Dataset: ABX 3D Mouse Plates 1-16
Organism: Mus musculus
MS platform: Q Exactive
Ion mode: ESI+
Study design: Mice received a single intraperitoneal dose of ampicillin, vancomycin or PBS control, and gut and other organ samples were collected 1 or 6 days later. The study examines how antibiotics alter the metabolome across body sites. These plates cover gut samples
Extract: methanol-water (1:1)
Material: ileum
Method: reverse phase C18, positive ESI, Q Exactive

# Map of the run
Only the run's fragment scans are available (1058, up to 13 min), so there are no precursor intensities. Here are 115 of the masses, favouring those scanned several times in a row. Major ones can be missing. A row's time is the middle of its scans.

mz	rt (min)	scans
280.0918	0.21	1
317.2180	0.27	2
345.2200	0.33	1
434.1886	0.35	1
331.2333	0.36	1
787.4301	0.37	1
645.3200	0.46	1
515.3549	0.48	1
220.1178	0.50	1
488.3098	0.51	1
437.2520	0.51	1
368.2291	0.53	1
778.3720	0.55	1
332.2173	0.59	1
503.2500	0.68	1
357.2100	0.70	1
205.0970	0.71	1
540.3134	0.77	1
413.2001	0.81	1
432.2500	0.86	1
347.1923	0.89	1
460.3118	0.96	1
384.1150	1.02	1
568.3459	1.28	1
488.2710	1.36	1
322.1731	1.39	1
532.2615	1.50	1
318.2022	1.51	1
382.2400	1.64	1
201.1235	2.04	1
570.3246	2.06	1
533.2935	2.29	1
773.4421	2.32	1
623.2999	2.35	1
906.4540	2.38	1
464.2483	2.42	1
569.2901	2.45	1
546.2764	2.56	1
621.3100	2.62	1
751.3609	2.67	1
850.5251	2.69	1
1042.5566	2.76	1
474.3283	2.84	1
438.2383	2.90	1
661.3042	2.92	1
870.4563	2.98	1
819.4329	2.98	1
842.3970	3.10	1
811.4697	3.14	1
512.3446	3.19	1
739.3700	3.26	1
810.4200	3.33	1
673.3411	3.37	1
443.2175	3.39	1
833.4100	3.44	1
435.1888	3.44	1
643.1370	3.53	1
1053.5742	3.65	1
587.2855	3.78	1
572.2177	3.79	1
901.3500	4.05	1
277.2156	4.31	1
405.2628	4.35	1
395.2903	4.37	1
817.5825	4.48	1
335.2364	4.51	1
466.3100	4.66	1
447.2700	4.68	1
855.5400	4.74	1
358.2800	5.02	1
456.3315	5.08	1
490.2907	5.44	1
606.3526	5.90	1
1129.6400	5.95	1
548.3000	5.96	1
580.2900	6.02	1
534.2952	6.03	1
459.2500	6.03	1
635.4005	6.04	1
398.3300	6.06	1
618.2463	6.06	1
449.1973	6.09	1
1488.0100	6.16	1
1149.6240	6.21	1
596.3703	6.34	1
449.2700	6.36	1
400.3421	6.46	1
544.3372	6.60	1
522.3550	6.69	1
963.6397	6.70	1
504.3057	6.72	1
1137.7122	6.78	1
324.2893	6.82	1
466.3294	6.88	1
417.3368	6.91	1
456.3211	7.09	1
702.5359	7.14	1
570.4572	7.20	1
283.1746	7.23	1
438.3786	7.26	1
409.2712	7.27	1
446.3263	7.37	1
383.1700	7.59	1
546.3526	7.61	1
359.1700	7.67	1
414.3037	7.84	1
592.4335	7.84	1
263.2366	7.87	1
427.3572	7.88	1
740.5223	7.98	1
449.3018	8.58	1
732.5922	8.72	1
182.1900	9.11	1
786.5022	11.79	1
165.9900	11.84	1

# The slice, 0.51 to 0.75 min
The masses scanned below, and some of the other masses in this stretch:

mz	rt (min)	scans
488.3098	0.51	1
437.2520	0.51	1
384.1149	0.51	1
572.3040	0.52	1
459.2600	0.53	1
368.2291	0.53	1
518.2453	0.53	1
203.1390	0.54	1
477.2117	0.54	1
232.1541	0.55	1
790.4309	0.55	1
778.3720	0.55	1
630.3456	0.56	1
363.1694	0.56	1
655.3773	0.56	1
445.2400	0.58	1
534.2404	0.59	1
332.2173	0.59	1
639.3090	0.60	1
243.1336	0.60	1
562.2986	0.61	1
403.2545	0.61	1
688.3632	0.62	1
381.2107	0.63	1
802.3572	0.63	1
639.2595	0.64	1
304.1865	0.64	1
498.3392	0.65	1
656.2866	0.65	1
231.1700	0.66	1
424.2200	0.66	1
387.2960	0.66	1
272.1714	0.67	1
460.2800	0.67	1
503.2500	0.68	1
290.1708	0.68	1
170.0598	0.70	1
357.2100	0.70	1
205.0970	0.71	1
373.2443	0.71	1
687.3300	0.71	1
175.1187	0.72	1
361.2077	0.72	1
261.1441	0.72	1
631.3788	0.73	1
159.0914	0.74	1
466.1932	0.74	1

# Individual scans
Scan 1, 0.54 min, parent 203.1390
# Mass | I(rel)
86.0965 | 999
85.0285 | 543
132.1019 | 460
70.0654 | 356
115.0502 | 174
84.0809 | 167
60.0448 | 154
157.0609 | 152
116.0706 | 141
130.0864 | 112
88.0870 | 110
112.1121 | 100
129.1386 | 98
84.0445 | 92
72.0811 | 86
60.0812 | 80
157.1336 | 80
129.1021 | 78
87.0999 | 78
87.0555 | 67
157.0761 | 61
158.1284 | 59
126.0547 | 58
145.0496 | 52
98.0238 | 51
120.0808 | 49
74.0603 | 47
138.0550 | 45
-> C9H19N2O3+; most likely C9H18N2O3 as [M+H]+. No structure assigned. Estimated probability 0.88.
Peaks:
60.0448 C2H6NO+ (C7H13NO2 lost)
60.0812 C3H10N+ (C6H9NO3 lost)
70.0654 C4H8N+ (C5H11NO3 lost)
72.0811 C4H10N+ (C5H9NO3 lost)
74.0603 C3H8NO+ (C6H11NO2 lost)
84.0445 C4H6NO+ (C5H13NO2 lost)
84.0809 C5H10N+ (C4H9NO3 lost)
85.0285 C4H5O2+ (C5H14N2O lost)
86.0965 C5H12N+ (C4H7NO3 lost)
87.0555 C3H7N2O+ (C6H12O2 lost)
98.0238 C4H4NO2+
112.1121 C7H14N+ (C2H5NO3 lost)
115.0502 C4H7N2O2+ (C5H12O lost)
116.0706 C5H10NO2+ (C4H9NO lost)
120.0808 C8H10N+
126.0547 C6H8NO2+
129.1386 C7H17N2+ (C2H2O3 lost)
130.0864 C6H12NO2+ (C3H7NO lost)
132.1019 C6H14NO2+ (C3H5NO lost)
157.1336 C8H17N2O+ (CH2O2 lost)

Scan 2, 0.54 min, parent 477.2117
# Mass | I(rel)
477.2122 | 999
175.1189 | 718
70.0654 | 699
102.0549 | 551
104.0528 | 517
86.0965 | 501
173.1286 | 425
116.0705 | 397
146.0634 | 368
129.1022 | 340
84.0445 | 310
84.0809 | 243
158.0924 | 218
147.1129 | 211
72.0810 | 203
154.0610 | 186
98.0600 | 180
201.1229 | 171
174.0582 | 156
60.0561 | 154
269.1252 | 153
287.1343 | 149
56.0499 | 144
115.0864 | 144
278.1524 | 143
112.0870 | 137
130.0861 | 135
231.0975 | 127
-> C18H33N6O7S+; most likely C18H32N6O7S as [M+H]+. No structure assigned. Estimated probability 0.95. Class: Polypeptides.
Peaks:
56.0499 C3H6N+
70.0654 C4H8N+
72.0810 C4H10N+
84.0445 C4H6NO+
84.0809 C5H10N+
86.0965 C5H12N+
98.0600 C5H8NO+
102.0549 C4H8NO2+
104.0528 C4H10NS+
112.0870 C5H10N3+
115.0864 C5H11N2O+
116.0705 C5H10NO2+
130.0861 C6H12NO2+
146.0634 C6H12NOS+
147.1129 C6H15N2O2+
154.0610 C6H8N3O2+
158.0924 C6H12N3O2+
173.1286 C8H17N2O2+
174.0582 C7H12NO2S+
175.1189 C6H15N4O2+
201.1229 C9H17N2O3+
231.0975 C9H15N2O5+
269.1252 C11H17N4O4+
287.1343 C11H19N4O5+ (C7H14N2O2S lost)
477.2122 C18H33N6O7S+ (precursor)
Candidates for C18H32N6O7S [M+H]+, with the chance of each:
CSCCC(NC(C)=O)C(=O)NC(CCC(=O)O)C(=O)NC(CCCNC(=N)N)C(=O)O (in silico) 19%
not listed 81%

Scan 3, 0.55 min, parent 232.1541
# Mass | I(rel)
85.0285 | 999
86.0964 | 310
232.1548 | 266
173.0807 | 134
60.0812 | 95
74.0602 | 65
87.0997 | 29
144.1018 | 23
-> Level 3: CAR 4:0 | C11H21NO4 | [M+H]+.
Peaks:
60.0812 C3H10N+ (C8H12O4 lost)
74.0602 C3H8NO+ (C8H14O3 lost)
85.0285 C4H5O2+ (C7H17NO2 lost)
86.0964 C5H12N+ (C6H10O4 lost)
173.0807 C8H13O4+ (C3H9N lost)
232.1548 C11H22NO4+ (precursor)

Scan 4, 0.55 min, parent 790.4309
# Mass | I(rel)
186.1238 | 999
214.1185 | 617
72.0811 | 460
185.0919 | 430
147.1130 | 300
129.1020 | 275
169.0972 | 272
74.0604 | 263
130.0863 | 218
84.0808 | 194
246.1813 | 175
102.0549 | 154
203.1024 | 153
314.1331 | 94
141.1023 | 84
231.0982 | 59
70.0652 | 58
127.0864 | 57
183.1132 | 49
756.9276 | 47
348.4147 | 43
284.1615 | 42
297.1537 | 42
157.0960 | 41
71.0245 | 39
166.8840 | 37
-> Fragments with one fitting formula: 169.0972 C8H13N2O2+, 147.1130 C6H15N2O2+, 141.1023 C7H13N2O+, 130.0863 C6H12NO2+, 127.0864 C6H11N2O+, 102.0549 C4H8NO2+, 84.0808 C5H10N+, 74.0604 C3H8NO+, 72.0811 C4H10N+, 70.0652 C4H8N+. Possible markers: 84.0808 (lysine or pipecolate immonium).

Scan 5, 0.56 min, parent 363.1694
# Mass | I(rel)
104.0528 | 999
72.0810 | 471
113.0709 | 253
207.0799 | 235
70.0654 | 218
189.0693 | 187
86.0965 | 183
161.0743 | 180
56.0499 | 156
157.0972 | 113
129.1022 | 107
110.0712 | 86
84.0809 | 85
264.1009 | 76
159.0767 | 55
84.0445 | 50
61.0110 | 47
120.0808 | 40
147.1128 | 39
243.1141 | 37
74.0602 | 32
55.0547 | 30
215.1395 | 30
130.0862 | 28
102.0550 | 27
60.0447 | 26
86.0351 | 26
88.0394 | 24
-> C14H27N4O5S+; most likely C14H26N4O5S as [M+H]+. No structure assigned. Estimated probability 0.99. Class: Polypeptides.
Peaks:
56.0499 C3H6N+
61.0110 C2H5S+
70.0654 C4H8N+
72.0810 C4H10N+
84.0445 C4H6NO+
84.0809 C5H10N+
86.0965 C5H12N+
104.0528 C4H10NS+
110.0712 C5H8N3+
113.0709 C5H9N2O+
120.0808 C8H10N+
157.0972 C7H13N2O2+
159.0767 C6H11N2O3+
161.0743 C6H13N2OS+
189.0693 C7H13N2O2S+ (C7H14N2O3 lost)
207.0799 C7H15N2O3S+ (C7H12N2O2 lost)
264.1009 C9H18N3O4S+ (C5H9NO lost)
Candidates for C14H26N4O5S [M+H]+, with the chance of each:
CSCCC(NC(=O)CNC(=O)C(N)C(C)C)C(=O)NCC(=O)O (in silico) 11%
not listed 89%

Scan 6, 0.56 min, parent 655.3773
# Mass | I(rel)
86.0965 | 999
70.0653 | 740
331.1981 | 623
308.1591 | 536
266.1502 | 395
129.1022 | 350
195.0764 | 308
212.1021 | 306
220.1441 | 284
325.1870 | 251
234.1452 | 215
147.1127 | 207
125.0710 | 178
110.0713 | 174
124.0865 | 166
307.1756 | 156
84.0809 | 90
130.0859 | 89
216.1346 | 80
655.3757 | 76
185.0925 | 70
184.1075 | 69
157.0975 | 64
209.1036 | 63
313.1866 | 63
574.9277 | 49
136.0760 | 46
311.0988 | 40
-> C29H51N8O9+; most likely C29H50N8O9 as [M+H]+. No structure assigned. Estimated probability 0.96.
Peaks:
70.0653 C4H8N+
84.0809 C5H10N+
86.0965 C5H12N+
110.0713 C5H8N3+
124.0865 C6H10N3+
125.0710 C6H9N2O+
130.0859 C6H12NO2+
136.0760 C8H10NO+
147.1127 C6H15N2O2+
157.0975 C7H13N2O2+
184.1075 C8H14N3O2+
185.0925 C8H13N2O3+
195.0764 C9H11N2O3+
209.1036 C9H13N4O2+
212.1021 C9H14N3O3+
216.1346 C9H18N3O3+
220.1441 C12H18N3O+
266.1502 C13H20N3O3+
308.1591 C13H20N6O3+•
325.1870 C15H25N4O4+
655.3757 C29H51N8O9+ (precursor)

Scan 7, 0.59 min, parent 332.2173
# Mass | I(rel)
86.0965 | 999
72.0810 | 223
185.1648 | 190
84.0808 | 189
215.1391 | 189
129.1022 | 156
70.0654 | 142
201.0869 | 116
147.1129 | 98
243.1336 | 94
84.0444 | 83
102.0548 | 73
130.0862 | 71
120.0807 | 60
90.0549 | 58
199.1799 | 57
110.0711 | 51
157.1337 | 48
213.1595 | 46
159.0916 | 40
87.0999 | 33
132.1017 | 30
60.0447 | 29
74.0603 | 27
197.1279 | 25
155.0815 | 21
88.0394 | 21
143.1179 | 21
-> C15H30N3O5+; most likely C15H29N3O5 as [M+H]+. No structure assigned. Estimated probability 0.94.
Peaks:
70.0654 C4H8N+
72.0810 C4H10N+
84.0444 C4H6NO+
84.0808 C5H10N+
86.0965 C5H12N+
90.0549 C3H8NO2+
102.0548 C4H8NO2+
110.0711 C5H8N3+
120.0807 C8H10N+
130.0862 C6H12NO2+
147.1129 C6H15N2O2+ (C9H15NO3 lost)
157.1337 C8H17N2O+ (C7H13NO4 lost)
185.1648 C10H21N2O+ (C5H9NO4 lost)
199.1799 C11H23N2O+ (C4H7NO4 lost)
201.0869 C8H13N2O4+ (C7H17NO lost)
213.1595 C11H21N2O2+ (C4H9NO3 lost)
215.1391 C10H19N2O3+ (C5H11NO2 lost)
243.1336 C11H19N2O4+ (C4H11NO lost)
Candidates for C15H29N3O5 [M+H]+, with the chance of each:
Leu-Val-Thr, CC(C)CC(N)C(=O)NC(C(=O)NC(C(=O)O)C(C)O)C(C)C 8%
Ile-Val-Thr, CCC(C)C(N)C(=O)NC(C(=O)NC(C(=O)O)C(C)O)C(C)C 3%
not listed 89%

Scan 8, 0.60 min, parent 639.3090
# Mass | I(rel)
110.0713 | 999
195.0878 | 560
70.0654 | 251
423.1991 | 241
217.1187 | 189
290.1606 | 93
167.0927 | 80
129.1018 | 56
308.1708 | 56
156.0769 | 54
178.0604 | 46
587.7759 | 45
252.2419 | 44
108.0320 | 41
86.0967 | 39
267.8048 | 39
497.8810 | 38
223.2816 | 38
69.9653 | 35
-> Fragments with one fitting formula: 167.0927 C7H11N4O+, 156.0769 C6H10N3O2+, 110.0713 C5H8N3+, 70.0654 C4H8N+. Possible markers: 110.0713 (histidine immonium), 70.0654 (proline immonium).

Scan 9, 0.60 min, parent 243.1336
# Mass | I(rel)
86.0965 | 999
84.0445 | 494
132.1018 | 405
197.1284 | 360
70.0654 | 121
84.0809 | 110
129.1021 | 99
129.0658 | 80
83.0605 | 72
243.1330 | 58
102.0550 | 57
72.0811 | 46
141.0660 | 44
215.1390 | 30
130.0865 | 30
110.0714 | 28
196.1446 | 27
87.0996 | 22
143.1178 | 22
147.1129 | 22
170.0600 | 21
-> Level 3: related to the [M+H]+ ion of Pyroglutamylvaline, CC(C)C(NC(=O)C1CCC(=O)N1)C(=O)O, with +CH2 (+14.0157 Da). Ion C11H19N2O4+, neutral C11H18N2O4. Most simply one more CH2 (methylated form or homolog), position undetermined. Treat the relationship as a lead only.
Peaks:
70.0654 C4H8N+ (C7H11NO4 lost)
72.0811 C4H10N+ (C7H9NO4 lost)
84.0445 C4H6NO+ (C7H13NO3 lost)
84.0809 C5H10N+ (C6H9NO4 lost)
86.0965 C5H12N+ (C6H7NO4 lost)
129.0658 C5H9N2O2+ (C6H10O2 lost)
130.0865 C6H12NO2+ (C5H7NO2 lost)
132.1018 C6H14NO2+ (C5H5NO2 lost)
197.1284 C10H17N2O2+ (CH2O2 lost)
243.1330 C11H19N2O4+ (precursor)

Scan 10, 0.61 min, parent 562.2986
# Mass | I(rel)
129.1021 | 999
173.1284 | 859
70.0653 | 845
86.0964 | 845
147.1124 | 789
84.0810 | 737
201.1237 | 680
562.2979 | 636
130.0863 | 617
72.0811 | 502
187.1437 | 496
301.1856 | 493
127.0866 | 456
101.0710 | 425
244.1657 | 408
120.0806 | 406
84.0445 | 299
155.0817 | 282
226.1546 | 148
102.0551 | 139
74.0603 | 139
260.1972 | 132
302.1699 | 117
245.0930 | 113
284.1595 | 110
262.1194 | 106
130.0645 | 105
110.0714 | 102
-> Composition C26H40N7O7+; not identified further. Estimated probability 0.95. Class: Polypeptides.
Peaks:
70.0653 C4H8N+
72.0811 C4H10N+
74.0603 C3H8NO+
84.0445 C4H6NO+
84.0810 C5H10N+
86.0964 C5H12N+
101.0710 C4H9N2O+
102.0551 C4H8NO2+
110.0714 C5H8N3+
120.0806 C8H10N+
127.0866 C6H11N2O+
130.0645 C9H8N+
130.0863 C6H12NO2+
147.1124 C6H15N2O2+
155.0817 C7H11N2O2+
173.1284 C8H17N2O2+
187.1437 C9H19N2O2+
201.1237 C9H17N2O3+
226.1546 C11H20N3O2+
244.1657 C11H22N3O3+
245.0930 C13H13N2O3+
260.1972 C12H26N3O3+
262.1194 C13H16N3O3+
301.1856 C11H23N7O3+•
302.1699 C11H22N6O4+•
562.2979 C26H40N7O7+ (precursor)

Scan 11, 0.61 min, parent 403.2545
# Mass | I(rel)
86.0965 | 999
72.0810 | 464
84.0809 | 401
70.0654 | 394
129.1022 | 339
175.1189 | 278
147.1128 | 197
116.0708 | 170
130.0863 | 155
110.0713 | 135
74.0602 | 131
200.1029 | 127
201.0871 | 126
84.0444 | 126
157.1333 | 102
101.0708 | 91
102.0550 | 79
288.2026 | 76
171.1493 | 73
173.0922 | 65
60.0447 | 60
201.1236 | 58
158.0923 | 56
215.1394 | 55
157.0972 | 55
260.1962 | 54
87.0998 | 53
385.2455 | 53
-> C18H35N4O6+; most likely C18H34N4O6 as [M+H]+. No structure assigned. Estimated probability 0.93.
Peaks:
60.0447 C2H6NO+
70.0654 C4H8N+
72.0810 C4H10N+
74.0602 C3H8NO+
84.0444 C4H6NO+
84.0809 C5H10N+
86.0965 C5H12N+
101.0708 C4H9N2O+
102.0550 C4H8NO2+
110.0713 C5H8N3+
116.0708 C5H10NO2+
130.0863 C6H12NO2+
147.1128 C6H15N2O2+
157.0972 C7H13N2O2+
157.1333 C8H17N2O+
158.0923 C6H12N3O2+
171.1493 C9H19N2O+
173.0922 C7H13N2O3+
175.1189 C6H15N4O2+
200.1029 C8H14N3O3+
201.0871 C8H13N2O4+
201.1236 C9H17N2O3+
215.1394 C10H19N2O3+ (C8H16N2O3 lost)
260.1962 C12H26N3O3+ (C6H9NO3 lost)
385.2455 C18H33N4O5+ (H2O lost)

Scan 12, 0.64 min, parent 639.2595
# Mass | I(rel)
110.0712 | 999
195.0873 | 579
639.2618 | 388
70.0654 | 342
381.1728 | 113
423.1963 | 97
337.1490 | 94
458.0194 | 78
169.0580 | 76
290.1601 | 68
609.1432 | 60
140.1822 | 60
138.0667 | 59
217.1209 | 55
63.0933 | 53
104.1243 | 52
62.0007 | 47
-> Ion formula probably C27H39N6O12+. This ion alone may not settle the call. Estimated probability 0.60.
Peaks:
70.0654 C4H8N+
110.0712 C5H8N3+
138.0667 C6H8N3O+
195.0873 C8H11N4O2+
337.1490 C14H25O9+
381.1728 C12H25N6O8+
423.1963 C17H31N2O10+
639.2618 C27H39N6O12+ (precursor)

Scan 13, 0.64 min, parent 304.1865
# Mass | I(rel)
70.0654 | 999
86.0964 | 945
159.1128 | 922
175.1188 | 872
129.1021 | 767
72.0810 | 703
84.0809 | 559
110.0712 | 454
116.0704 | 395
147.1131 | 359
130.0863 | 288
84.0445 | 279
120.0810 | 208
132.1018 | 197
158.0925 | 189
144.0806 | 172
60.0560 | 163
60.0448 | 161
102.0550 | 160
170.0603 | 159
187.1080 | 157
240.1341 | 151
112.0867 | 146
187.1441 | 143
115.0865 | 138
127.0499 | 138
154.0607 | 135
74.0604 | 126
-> C13H26N3O5+; most likely C13H25N3O5 as [M+H]+. No structure assigned. Estimated probability 0.91. Class: Polypeptides.
Peaks:
60.0448 C2H6NO+
70.0654 C4H8N+
72.0810 C4H10N+
74.0604 C3H8NO+
84.0445 C4H6NO+
84.0809 C5H10N+
86.0964 C5H12N+
102.0550 C4H8NO2+
110.0712 C5H8N3+ (C8H18O5 lost)
112.0867 C5H10N3+ (C8H16O5 lost)
115.0865 C5H11N2O+ (C8H15NO4 lost)
116.0704 C5H10NO2+ (C8H16N2O3 lost)
120.0810 C8H10N+
127.0499 C5H7N2O2+ (C8H19NO3 lost)
130.0863 C6H12NO2+ (C7H14N2O3 lost)
132.1018 C6H14NO2+ (C7H12N2O3 lost)
144.0806 C10H10N+
147.1131 C6H15N2O2+ (C7H11NO3 lost)
154.0607 C6H8N3O2+
158.0925 C6H12N3O2+ (C7H14O3 lost)
159.1128 C7H15N2O2+ (C6H11NO3 lost)
187.1080 C8H15N2O3+ (C5H11NO2 lost)
187.1441 C9H19N2O2+ (C4H7NO3 lost)
240.1341 C11H18N3O3+

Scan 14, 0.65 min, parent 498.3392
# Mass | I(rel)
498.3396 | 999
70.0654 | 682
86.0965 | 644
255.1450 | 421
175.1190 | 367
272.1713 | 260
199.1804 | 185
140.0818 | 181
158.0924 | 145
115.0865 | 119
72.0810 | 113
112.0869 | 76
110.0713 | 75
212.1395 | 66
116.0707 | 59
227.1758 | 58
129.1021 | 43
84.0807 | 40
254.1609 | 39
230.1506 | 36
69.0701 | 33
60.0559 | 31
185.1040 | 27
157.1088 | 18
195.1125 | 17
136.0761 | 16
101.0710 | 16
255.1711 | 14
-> Composition C23H44N7O5+; not identified further. Estimated probability 1.00. Class: Polypeptides.
Peaks:
69.0701 C5H9+
70.0654 C4H8N+
72.0810 C4H10N+
84.0807 C5H10N+
86.0965 C5H12N+
110.0713 C5H8N3+
112.0869 C5H10N3+
115.0865 C5H11N2O+
116.0707 C5H10NO2+
140.0818 C6H10N3O+
158.0924 C6H12N3O2+
175.1190 C6H15N4O2+
199.1804 C11H23N2O+
212.1395 C10H18N3O2+
227.1758 C12H23N2O2+
230.1506 C10H20N3O3+
254.1609 C11H20N5O2+
255.1450 C11H19N4O3+
272.1713 C11H22N5O3+
498.3396 C23H44N7O5+ (precursor)

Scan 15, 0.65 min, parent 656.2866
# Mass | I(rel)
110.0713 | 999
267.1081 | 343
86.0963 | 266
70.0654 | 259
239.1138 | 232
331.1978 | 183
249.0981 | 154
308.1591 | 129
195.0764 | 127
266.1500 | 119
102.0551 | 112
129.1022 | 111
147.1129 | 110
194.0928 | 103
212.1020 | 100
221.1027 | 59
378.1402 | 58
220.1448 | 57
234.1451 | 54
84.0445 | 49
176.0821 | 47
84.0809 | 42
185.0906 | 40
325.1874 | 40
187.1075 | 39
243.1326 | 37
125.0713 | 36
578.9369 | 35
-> C27H42N7O12+; most likely C27H41N7O12 as [M+H]+. No structure assigned. Estimated probability 0.90. Class: Polypeptides.
Peaks:
70.0654 C4H8N+
84.0445 C4H6NO+
84.0809 C5H10N+
86.0963 C5H12N+
102.0551 C4H8NO2+
110.0713 C5H8N3+
147.1129 C6H15N2O2+
176.0821 C9H10N3O+
194.0928 C9H12N3O2+
195.0764 C9H11N2O3+
220.1448 C12H18N3O+
234.1451 C9H20N3O4+
239.1138 C10H15N4O3+
249.0981 C11H13N4O3+
266.1500 C13H20N3O3+
308.1591 C13H20N6O3+•
325.1874 C15H25N4O4+
331.1978 C14H27N4O5+
Candidates for C27H41N7O12 [M+H]+, with the chance of each:
CC(C)CC(NC(=O)C(CCC(=O)O)NC(=O)C(CCC(=O)O)NC(=O)C(CCC(=O)O)NC(=O)C(N)Cc1cnc[nH]1)C(=O)O (in silico) 5%
CCC(C)C(NC(=O)C(CCC(=O)O)NC(=O)C(CCC(=O)O)NC(=O)C(CCC(=O)O)NC(=O)C(N)Cc1cnc[nH]1)C(=O)O (in silico) 5%
not listed 90%

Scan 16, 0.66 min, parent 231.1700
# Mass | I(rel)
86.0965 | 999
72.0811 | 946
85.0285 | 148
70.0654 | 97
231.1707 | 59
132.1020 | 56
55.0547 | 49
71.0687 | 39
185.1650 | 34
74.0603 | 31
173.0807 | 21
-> [M+H]+ of C11H22N2O3. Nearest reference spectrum ValylIsoleucine, CCC(C)C(NC(=O)C(N)C(C)C)C(=O)O; the fit is partial, so an isomer is as likely. Ambiguous: Leucylvaline (CC(C)CC(N)C(=O)NC(C(=O)O)C(C)C) fits too. Class: Organic acids and derivatives / Carboxylic acids and derivatives.
Peaks:
55.0547 C4H7+ (C7H16N2O3 lost)
70.0654 C4H8N+ (C7H15NO3 lost)
72.0811 C4H10N+ (C7H13NO3 lost)
74.0603 C3H8NO+ (C8H15NO2 lost)
86.0965 C5H12N+ (C6H11NO3 lost)
132.1020 C6H14NO2+ (C5H9NO lost)
185.1650 C10H21N2O+ (CH2O2 lost)
231.1707 C11H23N2O3+ (precursor)

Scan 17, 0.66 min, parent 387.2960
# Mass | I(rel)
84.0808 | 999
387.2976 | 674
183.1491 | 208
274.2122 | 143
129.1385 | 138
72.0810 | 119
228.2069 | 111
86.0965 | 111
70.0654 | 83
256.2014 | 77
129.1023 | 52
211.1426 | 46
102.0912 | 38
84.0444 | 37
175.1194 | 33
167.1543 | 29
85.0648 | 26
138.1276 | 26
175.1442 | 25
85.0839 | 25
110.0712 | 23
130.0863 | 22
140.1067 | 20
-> C19H39N4O4+; most likely C19H38N4O4 as [M+H]+. No structure assigned. Estimated probability 0.98. Class: Carboxylic acids and derivatives.
Peaks:
70.0654 C4H8N+
72.0810 C4H10N+
84.0808 C5H10N+
86.0965 C5H12N+
129.1385 C7H17N2+
183.1491 C10H19N2O+
228.2069 C12H26N3O+ (C7H13NO3 lost)
256.2014 C13H26N3O2+ (C6H13NO2 lost)
274.2122 C13H28N3O3+ (C6H11NO lost)
387.2976 C19H39N4O4+ (precursor)

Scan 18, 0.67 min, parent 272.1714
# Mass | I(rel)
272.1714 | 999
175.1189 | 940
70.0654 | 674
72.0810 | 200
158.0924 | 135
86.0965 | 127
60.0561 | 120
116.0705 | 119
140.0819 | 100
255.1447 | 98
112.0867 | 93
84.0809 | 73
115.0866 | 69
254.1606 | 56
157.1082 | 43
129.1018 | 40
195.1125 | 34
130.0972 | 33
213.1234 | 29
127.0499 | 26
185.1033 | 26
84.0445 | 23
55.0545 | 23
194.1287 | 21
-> Composition C11H22N5O3+; not identified further. Estimated probability 1.00.
Peaks:
70.0654 C4H8N+
72.0810 C4H10N+
84.0809 C5H10N+ (C6H12N4O3 lost)
86.0965 C5H12N+ (C6H10N4O3 lost)
112.0867 C5H10N3+ (C6H12N2O3 lost)
115.0866 C5H11N2O+ (C6H11N3O2 lost)
116.0705 C5H10NO2+ (C6H12N4O lost)
140.0819 C6H10N3O+ (C5H12N2O2 lost)
157.1082 C6H13N4O+ (C5H9NO2 lost)
158.0924 C6H12N3O2+ (C5H10N2O lost)
175.1189 C6H15N4O2+ (C5H7NO lost)
254.1606 C11H20N5O2+ (H2O lost)
255.1447 C11H19N4O3+ (NH3 lost)
272.1714 C11H22N5O3+ (precursor)

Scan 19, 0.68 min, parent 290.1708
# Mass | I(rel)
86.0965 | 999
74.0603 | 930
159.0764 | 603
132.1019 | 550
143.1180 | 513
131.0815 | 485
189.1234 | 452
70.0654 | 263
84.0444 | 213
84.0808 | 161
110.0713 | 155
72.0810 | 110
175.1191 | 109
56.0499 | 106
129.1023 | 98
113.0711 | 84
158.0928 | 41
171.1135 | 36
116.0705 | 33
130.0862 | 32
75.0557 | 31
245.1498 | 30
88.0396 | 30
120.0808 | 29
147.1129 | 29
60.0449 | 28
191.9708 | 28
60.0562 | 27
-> C12H24N3O5+; most likely C12H23N3O5 as [M+H]+. No structure assigned. Estimated probability 0.99. Class: Carboxylic acids and derivatives.
Peaks:
56.0499 C3H6N+
70.0654 C4H8N+
72.0810 C4H10N+
74.0603 C3H8NO+
84.0444 C4H6NO+
84.0808 C5H10N+
86.0965 C5H12N+
110.0713 C5H8N3+ (C7H16O5 lost)
113.0711 C5H9N2O+ (C7H15NO4 lost)
131.0815 C5H11N2O2+ (C7H13NO3 lost)
132.1019 C6H14NO2+ (C6H10N2O3 lost)
143.1180 C7H15N2O+ (C5H9NO4 lost)
158.0928 C6H12N3O2+ (C6H12O3 lost)
159.0764 C6H11N2O3+ (C6H13NO2 lost)
189.1234 C8H17N2O3+ (C4H7NO2 lost)
Candidates for C12H23N3O5 [M+H]+, with the chance of each:
Thr-Gly-Leu, CC(C)CC(NC(=O)CNC(=O)C(N)C(C)O)C(=O)O 29%
Thr-Gly-Ile, CCC(C)C(NC(=O)CNC(=O)C(N)C(C)O)C(=O)O 13%
not listed 58%

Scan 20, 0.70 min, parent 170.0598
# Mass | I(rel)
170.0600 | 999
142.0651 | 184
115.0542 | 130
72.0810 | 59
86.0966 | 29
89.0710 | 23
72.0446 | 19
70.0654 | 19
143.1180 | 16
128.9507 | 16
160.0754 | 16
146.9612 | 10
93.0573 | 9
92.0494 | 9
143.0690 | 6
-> Composition C11H8NO+; not identified further. Possibly formed in the source. Estimated probability 1.00.
Peaks:
115.0542 C9H7+ (C2HNO lost)
142.0651 C10H8N+ (CO lost)
170.0600 C11H8NO+ (precursor)

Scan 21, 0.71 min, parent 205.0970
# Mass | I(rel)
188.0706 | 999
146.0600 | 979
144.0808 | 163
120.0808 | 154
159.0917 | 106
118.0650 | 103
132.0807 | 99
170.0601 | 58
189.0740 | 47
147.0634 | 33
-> [M+H]+ of Tryptophan (C11H12N2O2); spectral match. NC(Cc1c[nH]c2ccccc12)C(=O)O Ambiguous: O=C(O)CNCc1c[nH]c2ccccc12 fits too.
Peaks:
118.0650 C8H8N+ (C3H5NO2 lost)
132.0807 C9H10N+ (C2H3NO2 lost)
144.0808 C10H10N+ (CH3NO2 lost)
146.0600 C9H8NO+ (C2H5NO lost)
159.0917 C10H11N2+ (CH2O2 lost)
170.0601 C11H8NO+ (H2O + NH3 lost)
188.0706 C11H10NO2+ (NH3 lost)

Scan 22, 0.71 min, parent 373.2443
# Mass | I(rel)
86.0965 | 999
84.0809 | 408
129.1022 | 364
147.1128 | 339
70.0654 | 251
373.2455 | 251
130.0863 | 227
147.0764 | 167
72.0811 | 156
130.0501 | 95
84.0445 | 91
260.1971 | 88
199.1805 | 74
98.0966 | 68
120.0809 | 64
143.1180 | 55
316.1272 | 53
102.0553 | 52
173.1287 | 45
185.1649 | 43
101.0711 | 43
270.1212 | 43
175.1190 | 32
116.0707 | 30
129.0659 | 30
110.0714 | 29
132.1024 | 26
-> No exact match. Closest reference: leucylvalyllysine, CC(C)CC(N)C(=O)NC(C(=O)NC(CCCCN)C(=O)O)C(C)C ([M+H]+ 359.2653), shifted by +13.9793 (+O -H2). So [M+H]+ of C17H32N4O5. The formula is firmer than the structure.
Peaks:
70.0654 C4H8N+
72.0811 C4H10N+
84.0445 C4H6NO+
84.0809 C5H10N+
86.0965 C5H12N+
101.0711 C4H9N2O+
102.0553 C4H8NO2+
110.0714 C5H8N3+
116.0707 C5H10NO2+
129.0659 C5H9N2O2+
130.0501 C5H8NO3+
130.0863 C6H12NO2+
132.1024 C6H14NO2+
147.0764 C5H11N2O3+
147.1128 C6H15N2O2+
185.1649 C10H21N2O+ (C7H12N2O4 lost)
260.1971 C12H26N3O3+ (C5H7NO2 lost)
373.2455 C17H33N4O5+ (precursor)

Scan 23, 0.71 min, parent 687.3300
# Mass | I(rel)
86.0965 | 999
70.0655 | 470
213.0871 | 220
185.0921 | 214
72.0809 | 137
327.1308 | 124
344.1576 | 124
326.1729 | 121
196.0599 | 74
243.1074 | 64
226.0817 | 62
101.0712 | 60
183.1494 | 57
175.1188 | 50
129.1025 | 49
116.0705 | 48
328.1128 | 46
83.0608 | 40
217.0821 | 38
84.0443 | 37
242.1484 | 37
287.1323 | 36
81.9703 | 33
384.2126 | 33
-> C28H47N8O12+; most likely C28H46N8O12 as [M+H]+. No structure assigned. Estimated probability 0.93.
Peaks:
70.0655 C4H8N+
72.0809 C4H10N+
86.0965 C5H12N+
101.0712 C4H9N2O+
116.0705 C5H10NO2+
175.1188 C6H15N4O2+
183.1494 C10H19N2O+
185.0921 C8H13N2O3+
196.0599 C9H10NO4+
213.0871 C9H13N2O4+
226.0817 C9H12N3O4+
243.1074 C8H19O8+
326.1729 C16H20N7O+
Candidates for C28H46N8O12 [M+H]+, with the chance of each:
CCC(C)C(NC(=O)C1CCCN1C(=O)C(N)CC(=O)O)C(=O)NC(CCC(N)=O)C(=O)NC(CC(N)=O)C(=O)NC(C(=O)O)C(C)O (in silico) 16%
not listed 84%

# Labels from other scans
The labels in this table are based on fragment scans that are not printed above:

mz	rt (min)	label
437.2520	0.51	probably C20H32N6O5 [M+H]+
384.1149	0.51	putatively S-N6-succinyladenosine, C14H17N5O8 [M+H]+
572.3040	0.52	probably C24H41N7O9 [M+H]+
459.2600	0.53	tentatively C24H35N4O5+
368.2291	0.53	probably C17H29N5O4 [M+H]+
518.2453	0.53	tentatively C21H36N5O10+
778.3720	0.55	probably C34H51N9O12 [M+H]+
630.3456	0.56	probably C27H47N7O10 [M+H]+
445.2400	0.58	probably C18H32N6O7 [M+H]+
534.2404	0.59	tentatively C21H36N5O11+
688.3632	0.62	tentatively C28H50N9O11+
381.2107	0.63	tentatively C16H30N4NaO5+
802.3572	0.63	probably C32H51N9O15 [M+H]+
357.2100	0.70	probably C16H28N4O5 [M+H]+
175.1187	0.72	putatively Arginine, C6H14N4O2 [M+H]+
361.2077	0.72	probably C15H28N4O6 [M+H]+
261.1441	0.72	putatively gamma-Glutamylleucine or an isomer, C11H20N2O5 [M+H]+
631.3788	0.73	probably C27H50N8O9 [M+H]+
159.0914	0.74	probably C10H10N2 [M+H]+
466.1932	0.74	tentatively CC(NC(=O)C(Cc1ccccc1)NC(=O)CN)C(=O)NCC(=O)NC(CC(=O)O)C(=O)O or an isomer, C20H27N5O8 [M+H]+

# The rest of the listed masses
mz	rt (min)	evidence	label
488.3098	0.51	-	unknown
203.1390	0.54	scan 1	probably C9H18N2O3 [M+H]+
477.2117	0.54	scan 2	probably C18H32N6O7S [M+H]+
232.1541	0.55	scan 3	CAR 4:0, C11H21NO4 [M+H]+
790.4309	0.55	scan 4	unknown
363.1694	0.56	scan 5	probably C14H26N4O5S [M+H]+
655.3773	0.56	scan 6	probably C29H50N8O9 [M+H]+
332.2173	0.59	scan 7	probably C15H29N3O5 [M+H]+
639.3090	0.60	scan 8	unknown
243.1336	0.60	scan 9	probably C11H18N2O4 [M+H]+
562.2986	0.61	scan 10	C26H40N7O7+
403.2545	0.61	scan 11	probably C18H34N4O6 [M+H]+
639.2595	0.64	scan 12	tentatively C27H39N6O12+
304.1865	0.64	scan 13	probably C13H25N3O5 [M+H]+
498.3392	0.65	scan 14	C23H44N7O5+
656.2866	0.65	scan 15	probably C27H41N7O12 [M+H]+
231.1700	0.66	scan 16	tentatively ValylIsoleucine or an isomer, C11H22N2O3 [M+H]+
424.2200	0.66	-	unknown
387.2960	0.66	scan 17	probably C19H38N4O4 [M+H]+
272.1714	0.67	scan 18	C11H22N5O3+
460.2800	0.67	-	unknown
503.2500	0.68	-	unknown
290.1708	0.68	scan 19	probably C12H23N3O5 [M+H]+
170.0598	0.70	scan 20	C11H8NO+
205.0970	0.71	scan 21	putatively Tryptophan or an isomer, C11H12N2O2 [M+H]+
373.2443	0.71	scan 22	probably C17H32N4O5 [M+H]+
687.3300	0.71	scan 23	probably C28H46N8O12 [M+H]+